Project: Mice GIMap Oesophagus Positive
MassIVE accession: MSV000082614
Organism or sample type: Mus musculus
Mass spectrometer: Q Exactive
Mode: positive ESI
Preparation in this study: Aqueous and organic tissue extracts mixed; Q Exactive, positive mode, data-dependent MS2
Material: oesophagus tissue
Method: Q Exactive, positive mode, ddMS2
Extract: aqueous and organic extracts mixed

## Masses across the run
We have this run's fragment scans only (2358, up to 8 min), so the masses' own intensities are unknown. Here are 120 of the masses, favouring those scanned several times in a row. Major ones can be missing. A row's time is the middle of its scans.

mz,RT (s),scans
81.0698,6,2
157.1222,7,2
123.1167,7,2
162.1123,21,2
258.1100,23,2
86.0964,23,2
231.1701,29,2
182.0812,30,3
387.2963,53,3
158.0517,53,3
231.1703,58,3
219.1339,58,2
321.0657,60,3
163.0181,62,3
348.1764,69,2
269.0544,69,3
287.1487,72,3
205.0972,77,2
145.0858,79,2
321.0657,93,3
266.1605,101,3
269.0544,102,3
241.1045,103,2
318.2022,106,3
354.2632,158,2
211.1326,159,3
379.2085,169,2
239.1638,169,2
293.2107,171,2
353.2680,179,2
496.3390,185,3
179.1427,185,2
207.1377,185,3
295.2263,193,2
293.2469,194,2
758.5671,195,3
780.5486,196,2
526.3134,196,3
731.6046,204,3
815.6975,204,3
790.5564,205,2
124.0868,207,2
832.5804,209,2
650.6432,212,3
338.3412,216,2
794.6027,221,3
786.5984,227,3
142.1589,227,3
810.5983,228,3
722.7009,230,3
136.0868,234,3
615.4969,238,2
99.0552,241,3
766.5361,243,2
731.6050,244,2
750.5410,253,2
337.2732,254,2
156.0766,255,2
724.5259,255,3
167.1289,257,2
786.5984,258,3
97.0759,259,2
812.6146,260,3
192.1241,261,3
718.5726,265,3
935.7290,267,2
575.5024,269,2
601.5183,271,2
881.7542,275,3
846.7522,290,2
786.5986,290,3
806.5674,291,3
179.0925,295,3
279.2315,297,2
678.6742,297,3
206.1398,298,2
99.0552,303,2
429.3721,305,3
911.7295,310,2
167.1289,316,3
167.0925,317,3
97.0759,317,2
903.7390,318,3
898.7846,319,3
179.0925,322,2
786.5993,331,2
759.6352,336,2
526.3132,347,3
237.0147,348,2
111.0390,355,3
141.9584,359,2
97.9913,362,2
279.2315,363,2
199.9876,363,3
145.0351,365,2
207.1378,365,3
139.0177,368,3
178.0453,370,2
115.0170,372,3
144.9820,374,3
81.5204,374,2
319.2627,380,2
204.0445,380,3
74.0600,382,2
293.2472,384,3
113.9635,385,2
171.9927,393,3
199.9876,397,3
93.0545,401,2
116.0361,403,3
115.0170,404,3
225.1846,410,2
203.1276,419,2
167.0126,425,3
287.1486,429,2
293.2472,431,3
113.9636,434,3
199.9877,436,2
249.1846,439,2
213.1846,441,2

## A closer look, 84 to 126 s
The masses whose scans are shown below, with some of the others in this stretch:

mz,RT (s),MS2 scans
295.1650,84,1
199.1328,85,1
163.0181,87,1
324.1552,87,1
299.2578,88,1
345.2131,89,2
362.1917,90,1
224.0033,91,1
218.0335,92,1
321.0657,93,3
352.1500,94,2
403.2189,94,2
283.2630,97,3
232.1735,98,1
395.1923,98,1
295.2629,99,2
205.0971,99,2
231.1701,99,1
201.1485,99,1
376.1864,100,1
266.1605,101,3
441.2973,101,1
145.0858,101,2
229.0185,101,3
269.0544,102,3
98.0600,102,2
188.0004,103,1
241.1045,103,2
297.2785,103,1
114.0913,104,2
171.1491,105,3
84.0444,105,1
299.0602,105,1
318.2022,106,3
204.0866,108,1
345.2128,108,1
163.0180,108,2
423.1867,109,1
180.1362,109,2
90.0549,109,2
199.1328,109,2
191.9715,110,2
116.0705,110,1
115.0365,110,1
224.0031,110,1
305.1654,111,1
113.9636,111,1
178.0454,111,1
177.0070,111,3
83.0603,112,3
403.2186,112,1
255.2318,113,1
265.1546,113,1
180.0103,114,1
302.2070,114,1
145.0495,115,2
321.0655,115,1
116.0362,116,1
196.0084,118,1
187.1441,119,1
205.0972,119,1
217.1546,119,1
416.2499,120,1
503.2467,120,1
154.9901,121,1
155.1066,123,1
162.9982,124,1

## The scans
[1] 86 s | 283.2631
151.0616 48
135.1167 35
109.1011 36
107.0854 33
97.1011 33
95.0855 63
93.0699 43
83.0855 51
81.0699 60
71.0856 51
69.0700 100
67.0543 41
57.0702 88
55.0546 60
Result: Fragments with one fitting formula: 95.0855 C7H11+, 81.0699 C6H9+, 69.0700 C5H9+, 57.0702 C4H9+, 55.0546 C4H7+. No formula scored well. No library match.

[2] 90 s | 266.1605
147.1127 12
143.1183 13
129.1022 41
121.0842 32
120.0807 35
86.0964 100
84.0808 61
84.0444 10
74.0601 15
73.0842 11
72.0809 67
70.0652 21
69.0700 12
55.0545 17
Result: Mass differences fit C6H12O6 to 86.0964. Fragments with one fitting formula: 129.1022 C6H13N2O+, 86.0964 C5H12N+, 84.0808 C5H10N+, 72.0809 C4H10N+, 70.0652 C4H8N+. Ranked ion formulas (unconfirmed): C12H20N5O2+ 0.50. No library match.

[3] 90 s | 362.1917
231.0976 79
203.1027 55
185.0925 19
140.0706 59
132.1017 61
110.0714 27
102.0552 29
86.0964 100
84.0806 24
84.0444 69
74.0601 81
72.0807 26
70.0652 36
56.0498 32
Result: Likely formula C15H27N3O7 ([M+H]+, ion C15H28N3O7+). Likely class: Polypeptides.
Ranked candidates for C15H27N3O7 [M+H]+: Thr-Glu-Leu, CC(C)CC(NC(=O)C(CCC(=O)O)NC(=O)C(N)C(C)O)C(=O)O (25%) | Thr-Glu-Ile, CCC(C)C(NC(=O)C(CCC(=O)O)NC(=O)C(N)C(C)O)C(=O)O (9%) | other (66%)

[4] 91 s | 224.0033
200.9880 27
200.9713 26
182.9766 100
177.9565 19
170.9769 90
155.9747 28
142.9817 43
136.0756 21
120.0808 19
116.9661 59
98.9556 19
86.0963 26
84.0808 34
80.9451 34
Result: Likely inorganic or metal-containing ion.

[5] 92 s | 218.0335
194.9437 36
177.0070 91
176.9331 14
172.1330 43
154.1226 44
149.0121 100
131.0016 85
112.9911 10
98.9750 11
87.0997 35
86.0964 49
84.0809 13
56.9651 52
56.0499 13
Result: Fragments with one fitting formula: 56.0499 C3H6N+. No formula scored well. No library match.

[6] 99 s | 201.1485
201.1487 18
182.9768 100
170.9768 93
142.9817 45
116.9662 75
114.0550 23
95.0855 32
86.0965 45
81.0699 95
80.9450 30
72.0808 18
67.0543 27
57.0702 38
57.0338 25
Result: Fragments with one fitting formula: 95.0855 C7H11+, 81.0699 C6H9+, 67.0543 C5H7+, 57.0702 C4H9+, 57.0338 C3H5O+. No formula scored well. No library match.

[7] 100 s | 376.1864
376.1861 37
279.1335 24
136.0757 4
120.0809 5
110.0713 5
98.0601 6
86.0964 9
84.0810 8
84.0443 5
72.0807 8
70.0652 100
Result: Peaks explained: 279.1335 C14H19N2O4+, 98.0601 C5H8NO+, 86.0964 C5H12N+, 84.0810 C5H10N+, 72.0807 C4H10N+, 70.0652 C4H8N+. Likely Pro-Pro-Tyr, O=C(O)C(Cc1ccc(O)cc1)NC(=O)C1CCCN1C(=O)C1CCCN1 or a close isomer (C19H25N3O5, [M+H]+). Likely class: Polypeptides.

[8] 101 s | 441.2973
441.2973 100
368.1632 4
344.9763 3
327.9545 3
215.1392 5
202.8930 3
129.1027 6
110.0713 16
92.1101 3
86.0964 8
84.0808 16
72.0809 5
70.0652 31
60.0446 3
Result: Fragments with one fitting formula: 129.1027 C6H13N2O+, 110.0713 C5H8N3+, 86.0964 C5H12N+, 84.0808 C5H10N+, 70.0652 C4H8N+. No formula scored well. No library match.

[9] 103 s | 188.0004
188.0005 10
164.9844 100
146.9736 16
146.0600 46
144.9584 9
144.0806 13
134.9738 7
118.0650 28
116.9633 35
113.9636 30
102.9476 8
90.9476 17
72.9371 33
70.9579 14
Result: Reads as iron adduct ion (FeC5H10NO3+).

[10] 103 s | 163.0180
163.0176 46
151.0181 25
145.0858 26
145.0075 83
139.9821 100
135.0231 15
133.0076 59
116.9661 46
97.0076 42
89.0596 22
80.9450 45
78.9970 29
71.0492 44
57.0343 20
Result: Mass differences fit H2O to 145.0075, CO to 135.0231, CH2O to 133.0076. Fragments with one fitting formula: 71.0492 C4H7O+. No formula scored well. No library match.

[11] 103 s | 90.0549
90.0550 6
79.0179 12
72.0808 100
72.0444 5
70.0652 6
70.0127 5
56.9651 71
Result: Composition C3H8NO2+; not identified further. Much of the strong signal is not assigned to this ion.

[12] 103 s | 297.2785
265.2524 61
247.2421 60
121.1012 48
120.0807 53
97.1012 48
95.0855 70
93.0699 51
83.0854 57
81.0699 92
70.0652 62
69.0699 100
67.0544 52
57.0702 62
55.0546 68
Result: Mass differences fit CH4O to 265.2524. Fragments with one fitting formula: 95.0855 C7H11+, 81.0699 C6H9+, 70.0652 C4H8N+, 69.0699 C5H9+, 55.0546 C4H7+. No formula scored well. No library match.

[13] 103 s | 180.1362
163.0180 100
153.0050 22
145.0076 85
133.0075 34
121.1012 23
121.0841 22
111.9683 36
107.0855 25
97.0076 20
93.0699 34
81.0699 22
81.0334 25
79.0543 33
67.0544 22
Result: No formula scored well. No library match.

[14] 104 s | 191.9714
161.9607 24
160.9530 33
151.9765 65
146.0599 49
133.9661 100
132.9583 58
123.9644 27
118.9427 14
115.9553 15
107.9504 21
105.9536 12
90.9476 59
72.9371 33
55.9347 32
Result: Likely inorganic or metal-containing ion.

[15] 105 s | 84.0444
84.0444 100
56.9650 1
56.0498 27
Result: Mass differences fit CO to 56.0498. Likely formula C4H5NO ([M+H]+, ion C4H6NO+).

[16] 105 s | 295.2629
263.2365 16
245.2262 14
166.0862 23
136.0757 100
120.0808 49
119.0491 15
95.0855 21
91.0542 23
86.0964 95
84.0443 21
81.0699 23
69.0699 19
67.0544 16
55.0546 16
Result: Mass differences fit CH4O to 263.2365. Fragments with one fitting formula: 95.0855 C7H11+, 91.0542 C7H7+, 86.0964 C5H12N+, 84.0443 C4H6NO+, 81.0699 C6H9+. No formula scored well. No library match.

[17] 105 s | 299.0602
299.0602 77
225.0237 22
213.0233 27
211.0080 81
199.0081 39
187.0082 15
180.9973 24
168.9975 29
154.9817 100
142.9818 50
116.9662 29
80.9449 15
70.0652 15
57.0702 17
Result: Fragments with one fitting formula: 70.0652 C4H8N+, 57.0702 C4H9+. No formula scored well. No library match.

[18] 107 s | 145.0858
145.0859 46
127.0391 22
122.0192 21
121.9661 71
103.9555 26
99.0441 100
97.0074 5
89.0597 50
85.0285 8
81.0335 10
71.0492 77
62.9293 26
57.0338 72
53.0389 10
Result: Mass differences fit C2H6O to 99.0441. Composition C7H13O3+; not identified further.
Ranked candidates: 1-butyrylglycerol, CCCC(=O)OCC(O)CO as [M+H-H2O]+ (21%) | 3-oxopropyl butanoate, CCCC(=O)OCCC=O as [M+H]+ (3%) | other (76%)

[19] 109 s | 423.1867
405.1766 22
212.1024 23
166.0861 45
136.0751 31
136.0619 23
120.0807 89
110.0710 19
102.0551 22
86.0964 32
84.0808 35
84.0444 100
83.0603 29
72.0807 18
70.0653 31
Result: Mass differences fit H2O to 405.1766. Peaks explained: 120.0807 C8H10N+, 84.0444 C4H6NO+. Likely formula C19H26N4O7 ([M+H]+, ion C19H27N4O7+).
Ranked candidates for C19H26N4O7 [M+H]+: Gln-Glu-Phe, NC(=O)CCC(N)C(=O)NC(CCC(=O)O)C(=O)NC(Cc1ccccc1)C(=O)O (27%) | Glu-Gln-Phe, NC(=O)CCC(NC(=O)C(N)CCC(=O)O)C(=O)NC(Cc1ccccc1)C(=O)O (10%) | other (63%)

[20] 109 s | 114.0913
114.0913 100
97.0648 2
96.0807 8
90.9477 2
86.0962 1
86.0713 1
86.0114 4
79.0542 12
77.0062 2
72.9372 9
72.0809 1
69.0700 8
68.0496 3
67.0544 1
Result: Mass differences fit H2O to 96.0807, H2O + NH3 to 79.0542, CH3NO to 69.0700, C2H6O to 68.0496. Assigned product ions: 97.0648 C6H9O+, 96.0807 C6H10N+, 79.0542 C6H7+, 69.0700 C5H9+, 68.0496 C4H6N+, 67.0544 C5H7+. Likely formula C6H11NO ([M+H]+, ion C6H12NO+).
Ranked candidates: Caprolactam, OC1=NCCCCC1 as [M+H]+ (35%) | Aminocaproic acid, NCCCCCC(=O)O as [M+H-H2O]+ (4%) | other (61%)

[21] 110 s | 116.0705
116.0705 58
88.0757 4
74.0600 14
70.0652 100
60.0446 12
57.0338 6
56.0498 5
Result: Mass differences fit C2H2O to 74.0600, CH2O2 to 70.0652. Likely Proline, O=C(O)C1CCCN1 or a close isomer (C5H9NO2, [M+H]+). Likely class: Carboxylic acids and derivatives.
Ranked candidates for C5H9NO2 [M+H]+: Proline, O=C(O)C1CCCN1 (41%) | other (59%)

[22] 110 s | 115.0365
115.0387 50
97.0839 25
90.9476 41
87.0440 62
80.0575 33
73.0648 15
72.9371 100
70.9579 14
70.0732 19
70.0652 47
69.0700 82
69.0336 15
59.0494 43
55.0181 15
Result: Fragments with one fitting formula: 59.0494 C3H7O+. No formula scored well. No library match.

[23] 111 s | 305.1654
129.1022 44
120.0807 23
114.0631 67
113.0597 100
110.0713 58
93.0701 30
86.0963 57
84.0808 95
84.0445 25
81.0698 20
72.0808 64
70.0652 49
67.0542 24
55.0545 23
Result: Fragments with one fitting formula: 110.0713 C5H8N3+, 86.0963 C5H12N+, 84.0808 C5H10N+, 72.0808 C4H10N+, 70.0652 C4H8N+. No formula scored well. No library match.

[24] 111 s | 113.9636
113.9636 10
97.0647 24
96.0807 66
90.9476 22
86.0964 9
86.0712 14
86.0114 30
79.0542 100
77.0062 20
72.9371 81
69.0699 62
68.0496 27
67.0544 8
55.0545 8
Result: Reads as iron adduct ion (FeC2H4NO+).

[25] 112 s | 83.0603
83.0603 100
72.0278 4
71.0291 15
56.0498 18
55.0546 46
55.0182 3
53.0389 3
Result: Mass differences fit HCN to 56.0498. Likely formula C4H6N2 ([M+H]+, ion C4H7N2+).

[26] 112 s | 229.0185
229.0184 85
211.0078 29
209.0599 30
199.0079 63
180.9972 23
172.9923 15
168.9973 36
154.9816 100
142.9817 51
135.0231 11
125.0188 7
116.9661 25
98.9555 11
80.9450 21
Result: Mass differences fit H2O to 211.0078, CH2O to 199.0079, C2H4O2 to 168.9973. No formula scored well. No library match.

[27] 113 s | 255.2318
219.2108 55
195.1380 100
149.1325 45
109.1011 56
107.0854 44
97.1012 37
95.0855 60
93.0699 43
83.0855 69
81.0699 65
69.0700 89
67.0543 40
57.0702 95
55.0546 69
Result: Formula only (level 4): ion C16H31O2+; adduct uncertain.

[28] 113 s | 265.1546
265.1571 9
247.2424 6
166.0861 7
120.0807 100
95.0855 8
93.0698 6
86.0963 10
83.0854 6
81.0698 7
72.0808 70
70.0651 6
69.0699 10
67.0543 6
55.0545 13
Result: Level 3: C14H20N2O3 | [M+H]+ | Valylphenylalanine or isomer | CC(C)C(N)C(=O)NC(Cc1ccccc1)C(=O)O. Compound class: Carboxylic acids and derivatives.

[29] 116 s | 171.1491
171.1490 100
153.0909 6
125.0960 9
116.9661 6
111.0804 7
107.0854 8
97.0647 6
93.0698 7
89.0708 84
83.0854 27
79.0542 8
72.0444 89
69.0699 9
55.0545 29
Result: Likely formula C9H18N2O ([M+H]+, ion C9H19N2O+).
Ranked candidates for C9H18N2O [M+H]+: 3-Cyclohexyl-1,1-dimethylurea, CN(C)C(=O)NC1CCCCC1 (31%) | other (69%)

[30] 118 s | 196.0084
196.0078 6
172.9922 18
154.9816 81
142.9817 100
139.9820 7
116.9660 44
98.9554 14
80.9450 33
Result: Likely inorganic or metal-containing ion.

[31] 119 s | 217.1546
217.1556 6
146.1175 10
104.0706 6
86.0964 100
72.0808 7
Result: Peaks explained: 146.1175 C7H16NO2+, 104.0706 C4H10NO2+, 86.0964 C5H12N+, 72.0808 C4H10N+. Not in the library, but it fragments like H-Leu-Ile-OH (CCC(C)C(NC(=O)C(N)CC(C)C)C(=O)O) offset by -28.0313 = -C2H4. So [M+H]+ of C10H20N2O3. The formula is firmer than the structure.

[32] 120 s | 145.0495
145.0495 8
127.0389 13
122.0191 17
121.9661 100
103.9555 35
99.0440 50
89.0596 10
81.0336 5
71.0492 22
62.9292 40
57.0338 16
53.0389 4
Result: Mass differences fit H2O to 127.0389, CH2O2 to 99.0440, C2H2O3 to 71.0492. Assigned ions: 99.0440 C5H7O2+, 71.0492 C4H7O+, 57.0338 C3H5O+. Composition C6H9O4+; not identified further. Much of the strong signal is not assigned to this ion.

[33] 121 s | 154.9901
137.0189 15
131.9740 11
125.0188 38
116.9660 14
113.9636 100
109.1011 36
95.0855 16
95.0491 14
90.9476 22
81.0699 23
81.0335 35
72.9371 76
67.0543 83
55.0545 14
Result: Reads as iron adduct ion (FeC4H7N2O+).

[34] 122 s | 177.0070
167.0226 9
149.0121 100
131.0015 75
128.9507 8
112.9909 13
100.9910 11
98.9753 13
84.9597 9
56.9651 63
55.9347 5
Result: Reads as calcium adduct ion (CaC4H9O5+).

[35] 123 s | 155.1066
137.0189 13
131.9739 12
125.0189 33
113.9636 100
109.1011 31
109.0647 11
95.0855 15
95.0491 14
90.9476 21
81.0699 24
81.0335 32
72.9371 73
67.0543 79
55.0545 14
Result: Mass differences fit CH2O2 to 109.1011, C2H6O to 109.0647, C2H4O2 to 95.0855. Fragment formulas: 81.0335 C5H5O+, 67.0543 C5H7+. Likely formula C9H14O2 ([M+H]+, ion C9H15O2+). Much of the strong signal is not assigned to this ion.

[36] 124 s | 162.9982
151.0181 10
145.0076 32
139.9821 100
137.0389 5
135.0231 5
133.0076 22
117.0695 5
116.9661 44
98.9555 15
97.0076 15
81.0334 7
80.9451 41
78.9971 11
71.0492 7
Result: Likely inorganic or metal-containing ion. This scan alone may not settle the call.

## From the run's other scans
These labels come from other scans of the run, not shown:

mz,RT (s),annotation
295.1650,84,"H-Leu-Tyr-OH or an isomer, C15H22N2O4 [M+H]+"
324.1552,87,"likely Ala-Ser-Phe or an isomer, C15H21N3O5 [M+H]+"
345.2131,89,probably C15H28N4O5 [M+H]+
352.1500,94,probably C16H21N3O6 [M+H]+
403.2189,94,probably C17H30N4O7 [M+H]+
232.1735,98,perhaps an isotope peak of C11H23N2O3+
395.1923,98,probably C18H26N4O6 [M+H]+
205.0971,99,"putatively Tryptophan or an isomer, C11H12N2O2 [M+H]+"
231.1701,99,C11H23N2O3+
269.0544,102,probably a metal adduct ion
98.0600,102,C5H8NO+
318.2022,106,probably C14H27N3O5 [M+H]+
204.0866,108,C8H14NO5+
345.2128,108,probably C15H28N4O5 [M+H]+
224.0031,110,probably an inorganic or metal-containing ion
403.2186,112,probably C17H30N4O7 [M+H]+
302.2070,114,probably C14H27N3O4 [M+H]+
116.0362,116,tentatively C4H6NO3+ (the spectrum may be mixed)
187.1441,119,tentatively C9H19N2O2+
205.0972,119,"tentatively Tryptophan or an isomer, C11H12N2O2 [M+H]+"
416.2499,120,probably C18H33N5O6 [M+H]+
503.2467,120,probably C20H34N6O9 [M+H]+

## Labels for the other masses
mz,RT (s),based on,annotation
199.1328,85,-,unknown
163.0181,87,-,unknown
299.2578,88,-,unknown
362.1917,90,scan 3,probably C15H27N3O7 [M+H]+
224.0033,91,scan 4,probably an inorganic or metal-containing ion
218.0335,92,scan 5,unknown
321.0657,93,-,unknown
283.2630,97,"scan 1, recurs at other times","unknown (perhaps background, or a peak's tail)"
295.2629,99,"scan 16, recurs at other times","unknown (perhaps background, or a peak's tail)"
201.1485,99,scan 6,unknown
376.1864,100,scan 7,"likely Pro-Pro-Tyr or an isomer, C19H25N3O5 [M+H]+"
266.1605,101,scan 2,unknown
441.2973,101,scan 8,unknown
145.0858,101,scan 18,C7H13O3+
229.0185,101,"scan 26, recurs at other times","unknown (perhaps background, or a peak's tail)"
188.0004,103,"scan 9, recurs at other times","probably an iron adduct ion (perhaps background, or a peak's tail)"
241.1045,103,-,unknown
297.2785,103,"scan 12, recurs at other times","unknown (perhaps background, or a peak's tail)"
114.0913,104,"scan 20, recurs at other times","probably C6H11NO [M+H]+ (perhaps background, or a peak's tail)"
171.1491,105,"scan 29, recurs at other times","probably C9H18N2O [M+H]+ (perhaps background, or a peak's tail)"
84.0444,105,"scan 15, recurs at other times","probably C4H5NO [M+H]+ (perhaps background, or a peak's tail)"
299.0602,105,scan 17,unknown
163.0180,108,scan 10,unknown
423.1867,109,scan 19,probably C19H26N4O7 [M+H]+
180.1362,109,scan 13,unknown
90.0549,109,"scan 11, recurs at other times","probably C3H8NO2+ (the spectrum may be mixed) (perhaps background, or a peak's tail)"
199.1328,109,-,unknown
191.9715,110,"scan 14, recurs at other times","probably an inorganic or metal-containing ion (perhaps background, or a peak's tail)"
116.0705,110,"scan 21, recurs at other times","likely Proline or an isomer, C5H9NO2 [M+H]+ (perhaps background, or a peak's tail)"
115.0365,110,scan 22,unknown
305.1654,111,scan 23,unknown
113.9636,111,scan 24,probably an iron adduct ion
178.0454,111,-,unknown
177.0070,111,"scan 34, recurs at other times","probably a calcium adduct ion (perhaps background, or a peak's tail)"
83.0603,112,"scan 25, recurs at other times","probably C4H6N2 [M+H]+ (perhaps background, or a peak's tail)"
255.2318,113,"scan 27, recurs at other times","C16H31O2+ (perhaps background, or a peak's tail)"
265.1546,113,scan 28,"tentatively Valylphenylalanine or an isomer, C14H20N2O3 [M+H]+"
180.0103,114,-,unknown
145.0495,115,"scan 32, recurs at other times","probably C6H9O4+ (the spectrum may be mixed) (perhaps background, or a peak's tail)"
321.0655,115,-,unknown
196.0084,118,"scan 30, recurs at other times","probably an inorganic or metal-containing ion (perhaps background, or a peak's tail)"
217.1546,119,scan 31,probably C10H20N2O3 [M+H]+
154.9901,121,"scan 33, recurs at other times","probably an iron adduct ion (perhaps background, or a peak's tail)"
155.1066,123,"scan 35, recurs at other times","probably C9H14O2 [M+H]+ (the spectrum may be mixed) (perhaps background, or a peak's tail)"
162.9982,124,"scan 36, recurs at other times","probably an inorganic or metal-containing ion (perhaps background, or a peak's tail)"